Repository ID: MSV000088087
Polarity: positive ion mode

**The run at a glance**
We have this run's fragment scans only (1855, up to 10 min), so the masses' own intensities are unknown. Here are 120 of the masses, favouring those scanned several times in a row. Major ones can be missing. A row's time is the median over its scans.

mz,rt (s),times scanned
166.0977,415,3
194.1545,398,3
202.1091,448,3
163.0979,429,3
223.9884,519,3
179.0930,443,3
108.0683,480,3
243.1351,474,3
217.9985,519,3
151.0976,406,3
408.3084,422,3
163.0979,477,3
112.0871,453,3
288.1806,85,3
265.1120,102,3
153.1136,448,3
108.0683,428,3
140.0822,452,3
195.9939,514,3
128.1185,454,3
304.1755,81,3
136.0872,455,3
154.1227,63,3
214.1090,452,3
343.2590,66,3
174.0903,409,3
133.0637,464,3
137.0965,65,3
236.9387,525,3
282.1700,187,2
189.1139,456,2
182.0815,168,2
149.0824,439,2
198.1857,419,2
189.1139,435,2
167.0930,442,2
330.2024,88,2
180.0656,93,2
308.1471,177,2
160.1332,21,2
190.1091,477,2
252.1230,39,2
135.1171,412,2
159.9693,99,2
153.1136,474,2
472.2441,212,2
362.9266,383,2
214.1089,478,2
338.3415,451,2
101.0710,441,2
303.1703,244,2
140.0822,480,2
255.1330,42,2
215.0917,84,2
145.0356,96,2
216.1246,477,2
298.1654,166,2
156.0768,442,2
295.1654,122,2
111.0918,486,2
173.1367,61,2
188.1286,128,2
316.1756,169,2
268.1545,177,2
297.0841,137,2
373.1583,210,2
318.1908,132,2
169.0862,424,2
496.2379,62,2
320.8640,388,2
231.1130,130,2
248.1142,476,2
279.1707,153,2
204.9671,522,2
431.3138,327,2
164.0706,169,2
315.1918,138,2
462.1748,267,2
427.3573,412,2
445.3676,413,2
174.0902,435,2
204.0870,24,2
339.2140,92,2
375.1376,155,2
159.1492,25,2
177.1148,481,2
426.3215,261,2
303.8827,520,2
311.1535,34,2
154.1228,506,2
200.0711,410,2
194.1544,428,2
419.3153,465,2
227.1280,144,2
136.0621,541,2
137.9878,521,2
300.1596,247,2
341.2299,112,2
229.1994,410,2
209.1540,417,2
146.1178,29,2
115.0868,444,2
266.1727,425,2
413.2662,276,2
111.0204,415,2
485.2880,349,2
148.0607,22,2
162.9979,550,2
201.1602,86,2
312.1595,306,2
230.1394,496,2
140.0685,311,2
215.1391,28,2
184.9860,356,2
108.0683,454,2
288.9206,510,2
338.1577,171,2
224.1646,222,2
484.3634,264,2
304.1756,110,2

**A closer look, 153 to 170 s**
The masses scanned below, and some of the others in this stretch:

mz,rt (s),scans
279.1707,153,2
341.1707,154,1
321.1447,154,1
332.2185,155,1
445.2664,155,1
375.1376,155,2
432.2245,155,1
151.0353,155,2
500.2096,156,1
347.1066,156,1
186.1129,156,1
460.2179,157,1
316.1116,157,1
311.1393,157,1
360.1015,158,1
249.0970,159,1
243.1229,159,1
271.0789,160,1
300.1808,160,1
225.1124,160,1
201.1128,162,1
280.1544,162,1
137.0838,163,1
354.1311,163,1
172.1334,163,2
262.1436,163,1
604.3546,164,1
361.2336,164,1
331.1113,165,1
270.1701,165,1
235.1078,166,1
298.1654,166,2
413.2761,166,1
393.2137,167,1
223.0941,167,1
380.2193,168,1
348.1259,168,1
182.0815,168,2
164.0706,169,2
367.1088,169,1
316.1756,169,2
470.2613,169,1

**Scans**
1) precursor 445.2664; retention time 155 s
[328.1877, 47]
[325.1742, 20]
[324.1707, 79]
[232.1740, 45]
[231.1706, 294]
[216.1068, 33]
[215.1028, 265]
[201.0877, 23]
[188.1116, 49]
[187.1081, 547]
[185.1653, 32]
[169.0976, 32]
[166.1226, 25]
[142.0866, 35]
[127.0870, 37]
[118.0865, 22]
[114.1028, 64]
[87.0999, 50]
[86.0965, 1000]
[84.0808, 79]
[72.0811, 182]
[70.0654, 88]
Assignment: C20H37N4O7+; most likely C20H36N4O7 as [M+H]+. No structure assigned. (p = 0.99). Class: Polypeptides.
Structure candidates for C20H36N4O7 [M+H]+, most likely first:
0.16 CC(C)CC(NC(=O)C(NC(=O)C(N)CC(=O)O)C(C)C)C(=O)NC(C(=O)O)C(C)C (in silico)
0.03 CCC(C)C(NC(=O)C(NC(=O)C(N)CC(=O)O)C(C)C)C(=O)NC(C(=O)O)C(C)C (in silico)
0.81 other
Peak formulas, by exact mass:
70.0654: C4H8N+
72.0811: C4H10N+
84.0808: C5H10N+
86.0965: C5H12N+
114.1028: C5H12N3+
187.1081: C8H15N2O3+
215.1028: C9H15N2O4+
231.1706: C11H23N2O3+
328.1877: C15H26N3O5+

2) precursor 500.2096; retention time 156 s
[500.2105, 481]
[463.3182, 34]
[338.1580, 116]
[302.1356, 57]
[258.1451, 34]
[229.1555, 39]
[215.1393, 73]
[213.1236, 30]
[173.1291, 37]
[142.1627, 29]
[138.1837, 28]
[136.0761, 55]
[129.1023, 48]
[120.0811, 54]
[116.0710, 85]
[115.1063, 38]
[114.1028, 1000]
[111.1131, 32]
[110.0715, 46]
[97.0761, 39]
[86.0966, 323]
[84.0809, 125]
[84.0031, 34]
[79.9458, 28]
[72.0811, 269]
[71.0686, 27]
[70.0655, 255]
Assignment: C21H35NNaO11+; most likely C21H35NO11 as [M+Na]+. No structure assigned. Another ion of the same compound would help confirm this. (p = 0.86).
Peak formulas, by exact mass:
70.0655: C4H8N+
72.0811: C4H10N+
84.0809: C5H10N+
86.0966: C5H12N+
116.0710: C5H10NO2+
120.0811: C8H10N+
136.0761: C8H10NO+
338.1580: C15H25NNaO6+
500.2105: C21H35NNaO11+ (precursor)

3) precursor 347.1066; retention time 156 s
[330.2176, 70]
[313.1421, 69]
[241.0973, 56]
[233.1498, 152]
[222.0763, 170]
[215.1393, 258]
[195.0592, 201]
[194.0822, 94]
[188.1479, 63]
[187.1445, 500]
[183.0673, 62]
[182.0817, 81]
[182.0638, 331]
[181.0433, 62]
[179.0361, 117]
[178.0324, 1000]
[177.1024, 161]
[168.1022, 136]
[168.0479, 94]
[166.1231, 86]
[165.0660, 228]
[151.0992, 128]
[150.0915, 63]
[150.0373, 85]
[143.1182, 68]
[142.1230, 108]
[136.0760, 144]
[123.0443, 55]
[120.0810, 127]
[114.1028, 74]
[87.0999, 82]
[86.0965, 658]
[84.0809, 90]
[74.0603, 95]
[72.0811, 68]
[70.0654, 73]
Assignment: Low-mass fragments fit 168.1022 C9H14NO2+, 166.1231 C10H16NO+, 150.0915 C9H12NO+, 143.1182 C7H15N2O+, 142.1230 C8H16NO+, 136.0760 C8H10NO+, 123.0443 C7H7O2+, 120.0810 C8H10N+, 114.1028 C5H12N3+, 86.0965 C5H12N+, 84.0809 C5H10N+, 74.0603 C3H8NO+, 72.0811 C4H10N+, 70.0654 C4H8N+. Commonly read as 86.0965 (leucine or isoleucine immonium), though other structures fit. Formula candidates: C17H19N2O4S+ 0.40.

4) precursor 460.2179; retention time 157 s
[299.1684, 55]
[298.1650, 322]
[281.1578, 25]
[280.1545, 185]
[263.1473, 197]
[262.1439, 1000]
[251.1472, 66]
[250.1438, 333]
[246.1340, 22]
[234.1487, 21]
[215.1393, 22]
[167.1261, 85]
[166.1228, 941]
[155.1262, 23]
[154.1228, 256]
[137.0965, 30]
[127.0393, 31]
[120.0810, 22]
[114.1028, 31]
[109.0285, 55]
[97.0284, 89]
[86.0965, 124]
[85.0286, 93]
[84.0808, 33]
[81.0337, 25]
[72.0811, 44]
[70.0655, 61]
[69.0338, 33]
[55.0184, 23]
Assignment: Ion formula probably C21H34NO10+. (p = 0.89).
Structure candidates for C21H35NO11 [M+H-H2O]+, most likely first:
0.13 O=C1CC2(CCCCC2)CN1CC1(O)OC(CO)C(OC2OC(CO)C(O)C(O)C2O)C1O
0.87 other
Peak formulas, by exact mass:
70.0655: C4H8N+
72.0811: C4H10N+
85.0286: C4H5O2+
86.0965: C5H12N+
97.0284: C5H5O2+
109.0285: C6H5O2+
154.1228: C9H16NO+
166.1228: C10H16NO+
250.1438: C14H20NO3+
262.1439: C15H20NO3+
280.1545: C15H22NO4+
298.1650: C15H24NO5+

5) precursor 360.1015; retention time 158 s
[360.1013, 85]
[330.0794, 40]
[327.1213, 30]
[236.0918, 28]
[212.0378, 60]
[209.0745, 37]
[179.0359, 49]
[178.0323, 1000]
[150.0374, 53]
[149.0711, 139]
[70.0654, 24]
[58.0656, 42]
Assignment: [M+H]+ of C17H17N3O4S, probably Omeprazole sulfide 5-carboxylic acid, COc1ccc2nc(SCc3ncc(C(=O)O)c(OC)c3C)[nH]c2c1. (p = 0.87). Class: Benzimidazoles. This scan alone may not settle the call.
Structure candidates for C17H17N3O4S [M+H]+, most likely first:
0.87 Omeprazole sulfide 5-carboxylic acid, COc1ccc2nc(SCc3ncc(C(=O)O)c(OC)c3C)[nH]c2c1
0.13 other
Peak formulas, by exact mass:
58.0656: C3H8N+
149.0711: C8H9N2O+ (*c1nc2ccc(OC)cc2[nH]1)
150.0374: C8H8NS+
178.0323: C9H8NOS+
212.0378: C9H10NO3S+ (*SCc1ncc(C(=O)O)c(OC)c1C)
360.1013: C17H18N3O4S+ (precursor)

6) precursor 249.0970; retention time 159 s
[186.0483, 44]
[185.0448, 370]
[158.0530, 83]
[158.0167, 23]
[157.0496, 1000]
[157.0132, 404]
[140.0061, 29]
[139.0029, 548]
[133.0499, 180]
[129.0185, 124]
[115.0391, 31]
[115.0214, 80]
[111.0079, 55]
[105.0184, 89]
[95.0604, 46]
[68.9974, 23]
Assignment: C10H17O7+; most likely C10H16O7 as [M+H]+. No structure assigned. (p = 1.00). Class: Carboxylic acids and derivatives.
Peak formulas, by exact mass:
105.0184: C3H5O4+
111.0079: C5H3O3+
129.0185: C5H5O4+
133.0499: C5H9O4+
157.0496: C7H9O4+ (loss of C3H8O3)
185.0448: C8H9O5+

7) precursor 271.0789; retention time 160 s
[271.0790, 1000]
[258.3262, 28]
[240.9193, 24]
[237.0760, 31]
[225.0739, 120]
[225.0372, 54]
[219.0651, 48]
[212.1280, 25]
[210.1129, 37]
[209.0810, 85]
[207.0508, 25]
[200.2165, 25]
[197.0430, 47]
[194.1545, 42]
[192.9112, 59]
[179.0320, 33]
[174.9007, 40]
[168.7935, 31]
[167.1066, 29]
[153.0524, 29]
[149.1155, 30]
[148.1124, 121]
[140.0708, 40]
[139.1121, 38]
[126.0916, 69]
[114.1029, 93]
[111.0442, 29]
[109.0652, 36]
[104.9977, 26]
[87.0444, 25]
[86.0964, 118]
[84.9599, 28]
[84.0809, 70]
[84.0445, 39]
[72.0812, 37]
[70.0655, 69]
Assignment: Elutes with scan 6, and the two masses fit one molecule, C10H16O7, as [M+H]+ there and [M+Na]+ here. Without that clue: Neutral losses: CH2O2 to 225.0739, C2H6O to 225.0372. Low-mass fragments fit 140.0708 C7H10NO2+, 114.1029 C5H12N3+, 111.0442 C6H7O2+, 109.0652 C7H9O+, 87.0444 C4H7O2+, 84.0809 C5H10N+, 84.0445 C4H6NO+, 70.0655 C4H8N+. Commonly read as 84.0809 (lysine or pipecolate immonium), 84.0445 (glutamate or glutamine fragment), 70.0655 (proline immonium), though other structures fit.

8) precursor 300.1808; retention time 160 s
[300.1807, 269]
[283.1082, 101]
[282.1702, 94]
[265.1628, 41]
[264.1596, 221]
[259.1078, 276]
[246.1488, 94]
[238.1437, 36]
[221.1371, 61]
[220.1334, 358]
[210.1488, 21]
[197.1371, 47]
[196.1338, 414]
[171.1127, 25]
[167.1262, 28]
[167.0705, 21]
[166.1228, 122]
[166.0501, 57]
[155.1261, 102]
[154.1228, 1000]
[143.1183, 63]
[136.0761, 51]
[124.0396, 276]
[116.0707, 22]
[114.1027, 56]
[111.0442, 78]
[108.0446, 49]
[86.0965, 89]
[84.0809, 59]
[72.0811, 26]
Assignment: The ion is C15H26NO5+. (p = 1.00).
Peak formulas, by exact mass:
84.0809: C5H10N+
86.0965: C5H12N+
108.0446: C6H6NO+
111.0442: C6H7O2+
124.0396: C6H6NO2+
136.0761: C8H10NO+
154.1228: C9H16NO+
166.1228: C10H16NO+
196.1338: C11H18NO2+
220.1334: C13H18NO2+
246.1488: C15H20NO2+ (loss of 3 H2O)
264.1596: C15H22NO3+ (loss of 2 H2O)
282.1702: C15H24NO4+ (loss of H2O)
300.1807: C15H26NO5+ (precursor)

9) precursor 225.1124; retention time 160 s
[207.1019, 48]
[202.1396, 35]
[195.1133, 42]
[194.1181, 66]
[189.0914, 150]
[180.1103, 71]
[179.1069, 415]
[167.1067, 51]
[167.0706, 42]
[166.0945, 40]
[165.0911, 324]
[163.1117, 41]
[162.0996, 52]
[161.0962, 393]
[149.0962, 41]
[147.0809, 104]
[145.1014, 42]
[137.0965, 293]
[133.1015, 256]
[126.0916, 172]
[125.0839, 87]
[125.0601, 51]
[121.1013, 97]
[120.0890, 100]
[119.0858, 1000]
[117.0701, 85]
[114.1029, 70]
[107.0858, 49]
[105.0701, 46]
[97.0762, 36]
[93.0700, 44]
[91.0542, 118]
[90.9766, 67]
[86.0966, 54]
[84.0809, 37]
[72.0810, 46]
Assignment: C12H17O4+; most likely C12H16O4 as [M+H]+. No structure assigned. (p = 0.88).
Peak formulas, by exact mass:
91.0542: C7H7+
93.0700: C7H9+
105.0701: C8H9+
107.0858: C8H11+
117.0701: C9H9+
119.0858: C9H11+
121.1013: C9H13+
125.0601: C7H9O2+
133.1015: C10H13+ (loss of C2H4O4)
137.0965: C9H13O+ (loss of C3H4O3)
145.1014: C11H13+ (loss of CH4O4)
147.0809: C10H11O+ (loss of C2H6O3)
149.0962: C10H13O+ (loss of C2H4O3)
161.0962: C11H13O+ (loss of CH2O2 + H2O)
163.1117: C11H15O+ (loss of CH2O3)
165.0911: C10H13O2+ (loss of C2H4O2)
167.0706: C9H11O3+ (loss of C3H6O)
167.1067: C10H15O2+ (loss of C2H2O2)
179.1069: C11H15O2+ (loss of CH2O2)
189.0914: C12H13O2+ (loss of 2 H2O)
207.1019: C12H15O3+ (loss of H2O)

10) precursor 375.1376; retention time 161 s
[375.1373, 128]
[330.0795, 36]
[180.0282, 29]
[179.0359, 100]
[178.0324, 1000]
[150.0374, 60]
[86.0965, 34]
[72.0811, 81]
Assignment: C19H23N2O4S+; most likely C19H22N2O4S as [M+H]+. No structure assigned. (p = 0.78).
Structure candidates for C19H22N2O4S [M+H]+, most likely first:
0.13 CN(C)CCN1C(=O)C(O)C(c2ccc(O)c(O)c2)Sc2ccccc21 (in silico)
0.03 CN(C)CCN1C(=O)C(O)C(c2ccc(O)cc2O)Sc2ccccc21 (in silico)
0.03 CC(=O)OC1C(=O)N(CCN(C)C)c2ccccc2SC1c1ccco1 (in silico)
0.81 other
Peak formulas, by exact mass:
72.0811: C4H10N+
150.0374: C8H8NS+
178.0324: C9H8NOS+
375.1373: C19H23N2O4S+ (precursor)

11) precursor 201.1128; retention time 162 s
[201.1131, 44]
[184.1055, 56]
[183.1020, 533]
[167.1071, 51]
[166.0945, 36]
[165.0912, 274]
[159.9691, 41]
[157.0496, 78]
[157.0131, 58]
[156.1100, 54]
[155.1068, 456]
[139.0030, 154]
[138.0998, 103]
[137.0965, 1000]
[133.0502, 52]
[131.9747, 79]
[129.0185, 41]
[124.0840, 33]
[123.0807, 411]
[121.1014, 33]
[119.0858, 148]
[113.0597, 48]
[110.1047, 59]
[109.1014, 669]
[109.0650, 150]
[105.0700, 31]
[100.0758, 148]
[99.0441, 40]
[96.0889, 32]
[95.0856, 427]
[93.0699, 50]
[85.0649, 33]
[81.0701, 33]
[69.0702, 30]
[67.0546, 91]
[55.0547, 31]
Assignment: The ion is C10H17O4+. Possibly formed in the source. (p = 0.92).
Peak formulas, by exact mass:
67.0546: C5H7+
93.0699: C7H9+
95.0856: C7H11+
109.0650: C7H9O+ (loss of C3H8O3)
109.1014: C8H13+ (loss of C2H4O4)
113.0597: C6H9O2+ (loss of C4H8O2)
119.0858: C9H11+
123.0807: C8H11O+ (loss of C2H6O3)
129.0185: C5H5O4+ (loss of C5H12)
133.0502: C5H9O4+ (loss of C5H8)
137.0965: C9H13O+ (loss of CH2O2 + H2O)
155.1068: C9H15O2+ (loss of CH2O2)
157.0496: C7H9O4+ (loss of C3H8)
165.0912: C10H13O2+ (loss of 2 H2O)
183.1020: C10H15O3+ (loss of H2O)
201.1131: C10H17O4+ (precursor)

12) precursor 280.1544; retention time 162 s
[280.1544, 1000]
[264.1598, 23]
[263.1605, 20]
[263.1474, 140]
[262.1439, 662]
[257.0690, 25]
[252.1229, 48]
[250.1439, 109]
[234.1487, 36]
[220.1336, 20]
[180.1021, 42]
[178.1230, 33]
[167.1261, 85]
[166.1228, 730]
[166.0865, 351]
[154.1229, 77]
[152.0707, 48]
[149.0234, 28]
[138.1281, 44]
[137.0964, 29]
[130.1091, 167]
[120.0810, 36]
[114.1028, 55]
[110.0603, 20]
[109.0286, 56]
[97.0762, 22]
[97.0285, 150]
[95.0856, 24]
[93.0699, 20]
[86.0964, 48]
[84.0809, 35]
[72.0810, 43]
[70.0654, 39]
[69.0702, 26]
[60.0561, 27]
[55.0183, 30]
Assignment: The ion is C15H22NO4+. (p = 0.99).
Peak formulas, by exact mass:
55.0183: C3H3O+
70.0654: C4H8N+
72.0810: C4H10N+
84.0809: C5H10N+
86.0964: C5H12N+
97.0285: C5H5O2+
109.0286: C6H5O2+
120.0810: C8H10N+
138.1281: C9H16N+
152.0707: C8H10NO2+
154.1229: C9H16NO+
166.0865: C9H12NO2+
166.1228: C10H16NO+
178.1230: C11H16NO+
180.1021: C10H14NO2+
234.1487: C14H20NO2+ (loss of CH2O2)
250.1439: C14H20NO3+ (loss of CH2O)
252.1229: C13H18NO4+ (loss of C2H4)
262.1439: C15H20NO3+ (loss of H2O)
280.1544: C15H22NO4+ (precursor)

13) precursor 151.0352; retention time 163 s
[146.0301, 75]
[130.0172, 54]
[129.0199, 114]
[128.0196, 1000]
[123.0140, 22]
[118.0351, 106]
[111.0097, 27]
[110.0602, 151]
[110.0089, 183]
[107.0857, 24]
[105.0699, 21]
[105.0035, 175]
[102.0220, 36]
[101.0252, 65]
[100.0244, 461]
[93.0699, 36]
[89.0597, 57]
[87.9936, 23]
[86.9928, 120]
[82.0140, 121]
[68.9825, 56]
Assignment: Reads as magnesium adduct ion (MgC5H7N2O2+). (p = 0.79)

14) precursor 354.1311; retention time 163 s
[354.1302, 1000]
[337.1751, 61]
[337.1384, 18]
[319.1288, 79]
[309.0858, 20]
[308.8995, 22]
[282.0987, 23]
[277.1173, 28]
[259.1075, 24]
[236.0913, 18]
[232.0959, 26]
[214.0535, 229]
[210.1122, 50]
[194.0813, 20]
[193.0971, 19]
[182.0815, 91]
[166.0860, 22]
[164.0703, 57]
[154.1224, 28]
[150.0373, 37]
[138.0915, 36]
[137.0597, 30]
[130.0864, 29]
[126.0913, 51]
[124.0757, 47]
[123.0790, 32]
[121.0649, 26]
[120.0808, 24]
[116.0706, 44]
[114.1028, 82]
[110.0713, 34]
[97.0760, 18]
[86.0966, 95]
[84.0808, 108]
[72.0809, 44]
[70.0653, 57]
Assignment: C18H21NNaO5+; most likely C18H21NO5 as [M+Na]+. No structure assigned. Another ion of the same compound would help confirm this. (p = 0.83).
Peak formulas, by exact mass:
70.0653: C4H8N+
72.0809: C4H10N+
84.0808: C5H10N+
86.0966: C5H12N+
116.0706: C5H10NO2+
120.0808: C8H10N+
121.0649: C8H9O+
123.0790: C6H12NaO+
124.0757: C7H10NO+
126.0913: C7H12NO+
130.0864: C6H12NO2+
137.0597: C8H9O2+
138.0915: C8H12NO+
154.1224: C9H16NO+
164.0703: C9H10NO2+
166.0860: C9H12NO2+
182.0815: C9H12NO3+
194.0813: C10H12NO3+
210.1122: C11H16NO3+
236.0913: C12H14NO4+
354.1302: C18H21NNaO5+ (precursor)

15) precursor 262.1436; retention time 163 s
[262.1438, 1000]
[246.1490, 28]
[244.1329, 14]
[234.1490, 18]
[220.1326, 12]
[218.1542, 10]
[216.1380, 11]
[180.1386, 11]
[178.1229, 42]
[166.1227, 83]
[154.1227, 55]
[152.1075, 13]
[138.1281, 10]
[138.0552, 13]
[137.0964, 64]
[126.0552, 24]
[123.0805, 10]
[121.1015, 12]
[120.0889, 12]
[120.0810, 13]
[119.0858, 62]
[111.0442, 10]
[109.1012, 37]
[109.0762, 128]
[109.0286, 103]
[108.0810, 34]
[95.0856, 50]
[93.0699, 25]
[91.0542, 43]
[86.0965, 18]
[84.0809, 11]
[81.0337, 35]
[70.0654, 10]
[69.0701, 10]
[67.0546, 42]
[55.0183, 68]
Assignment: C15H20NO3+; most likely C15H19NO3 as [M+H]+. No structure assigned. (p = 0.81).
Peak formulas, by exact mass:
55.0183: C3H3O+
67.0546: C5H7+
69.0701: C5H9+
70.0654: C4H8N+
81.0337: C5H5O+
84.0809: C5H10N+
86.0965: C5H12N+
91.0542: C7H7+
93.0699: C7H9+
95.0856: C7H11+
108.0810: C7H10N+
109.0286: C6H5O2+
109.1012: C8H13+
111.0442: C6H7O2+
119.0858: C9H11+
120.0810: C8H10N+
121.1015: C9H13+
123.0805: C8H11O+
126.0552: C6H8NO2+
137.0964: C9H13O+
138.0552: C7H8NO2+
138.1281: C9H16N+
152.1075: C9H14NO+
154.1227: C9H16NO+
166.1227: C10H16NO+ (loss of C5H4O2)
178.1229: C11H16NO+ (loss of C4H4O2)
180.1386: C11H18NO+ (loss of C4H2O2)
216.1380: C14H18NO+ (loss of CH2O2)
218.1542: C14H20NO+ (loss of CO2)
220.1326: C13H18NO2+ (loss of C2H2O)
234.1490: C14H20NO2+ (loss of CO)
244.1329: C15H18NO2+ (loss of H2O)
262.1438: C15H20NO3+ (precursor)

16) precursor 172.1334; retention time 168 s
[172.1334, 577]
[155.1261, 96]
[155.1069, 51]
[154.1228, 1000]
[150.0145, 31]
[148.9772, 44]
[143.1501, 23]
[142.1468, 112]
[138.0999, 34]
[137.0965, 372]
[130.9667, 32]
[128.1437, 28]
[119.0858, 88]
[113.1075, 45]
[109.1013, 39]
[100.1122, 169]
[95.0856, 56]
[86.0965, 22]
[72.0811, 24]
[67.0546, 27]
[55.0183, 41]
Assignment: [M+H]+ of C9H17NO2. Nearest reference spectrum gabapentin, C(C(=O)O)C1(CN)CCCCC1; the fit is partial, so an isomer is as likely.
Peak formulas, by exact mass:
55.0183: C3H3O+
67.0546: C5H7+
95.0856: C7H11+ (loss of C2H7NO2)
109.1013: C8H13+ (loss of CH5NO2)
119.0858: C9H11+ (loss of 2 H2O + NH3)
137.0965: C9H13O+ (loss of H2O + NH3)
154.1228: C9H16NO+ (loss of H2O)
155.1069: C9H15O2+ (loss of NH3)
172.1334: C9H18NO2+ (precursor)

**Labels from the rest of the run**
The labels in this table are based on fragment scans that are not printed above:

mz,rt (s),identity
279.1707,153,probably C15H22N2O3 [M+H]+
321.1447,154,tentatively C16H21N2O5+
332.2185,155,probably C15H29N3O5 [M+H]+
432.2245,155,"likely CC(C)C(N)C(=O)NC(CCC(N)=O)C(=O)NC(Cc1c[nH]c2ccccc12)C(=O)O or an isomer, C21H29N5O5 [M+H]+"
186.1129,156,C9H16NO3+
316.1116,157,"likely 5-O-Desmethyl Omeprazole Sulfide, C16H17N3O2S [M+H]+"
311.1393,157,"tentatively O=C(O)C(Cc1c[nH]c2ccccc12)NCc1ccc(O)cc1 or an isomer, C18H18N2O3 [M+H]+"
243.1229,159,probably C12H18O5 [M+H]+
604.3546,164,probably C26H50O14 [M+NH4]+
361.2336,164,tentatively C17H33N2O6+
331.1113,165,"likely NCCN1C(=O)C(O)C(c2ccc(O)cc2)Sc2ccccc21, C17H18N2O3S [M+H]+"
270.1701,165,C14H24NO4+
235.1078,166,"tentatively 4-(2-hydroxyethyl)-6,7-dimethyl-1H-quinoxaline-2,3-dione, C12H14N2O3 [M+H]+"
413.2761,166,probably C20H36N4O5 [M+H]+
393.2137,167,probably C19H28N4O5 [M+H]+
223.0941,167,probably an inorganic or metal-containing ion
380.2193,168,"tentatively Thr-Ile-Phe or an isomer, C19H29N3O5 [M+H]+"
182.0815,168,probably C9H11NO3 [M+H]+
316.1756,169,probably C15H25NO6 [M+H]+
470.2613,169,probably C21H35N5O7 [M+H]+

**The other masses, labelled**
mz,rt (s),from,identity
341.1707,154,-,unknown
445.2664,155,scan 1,probably C20H36N4O7 [M+H]+
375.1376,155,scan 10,probably C19H22N2O4S [M+H]+
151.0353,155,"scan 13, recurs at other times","probably a magnesium adduct ion (perhaps background, or a peak's tail)"
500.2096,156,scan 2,probably C21H35NO11 [M+Na]+
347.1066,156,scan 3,unknown
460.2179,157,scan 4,tentatively C21H34NO10+
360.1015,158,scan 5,"likely Omeprazole sulfide 5-carboxylic acid, C17H17N3O4S [M+H]+"
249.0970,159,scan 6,probably C10H16O7 [M+H]+
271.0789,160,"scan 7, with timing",probably [M+Na]+ of the molecule that gives 249.0970 (C10H16O7)
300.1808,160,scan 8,C15H26NO5+
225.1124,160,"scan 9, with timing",probably [M+H-H2O]+ of the molecule that gives 243.1229 (C12H18O5)
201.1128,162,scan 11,C10H17O4+
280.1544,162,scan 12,C15H22NO4+
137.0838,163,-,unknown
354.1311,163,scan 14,probably C18H21NO5 [M+Na]+
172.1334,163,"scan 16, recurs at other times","tentatively gabapentin or an isomer, C9H17NO2 [M+H]+ (perhaps background, or a peak's tail)"
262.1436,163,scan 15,probably C15H19NO3 [M+H]+
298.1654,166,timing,probably [M+H-H2O]+ of the molecule that gives 316.1756 (C15H25NO6)
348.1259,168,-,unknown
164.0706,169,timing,probably [M+H-H2O]+ of the molecule that gives 182.0815 (C9H11NO3)
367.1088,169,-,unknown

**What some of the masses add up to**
- At 159 s, 2 masses probably come from one molecule, C10H16O7: 249.0970 [M+H]+ and 271.0789 [M+Na]+.
- At 159 s, 2 masses probably come from one molecule, C12H18O5: 243.1229 [M+H]+ and 225.1124 [M+H-H2O]+.
- At 168 s, 2 masses probably come from one molecule, C9H11NO3: 182.0815 [M+H]+ and 164.0706 [M+H-H2O]+.
- At 169 s, 2 masses probably come from one molecule, C15H25NO6: 316.1756 [M+H]+ and 298.1654 [M+H-H2O]+.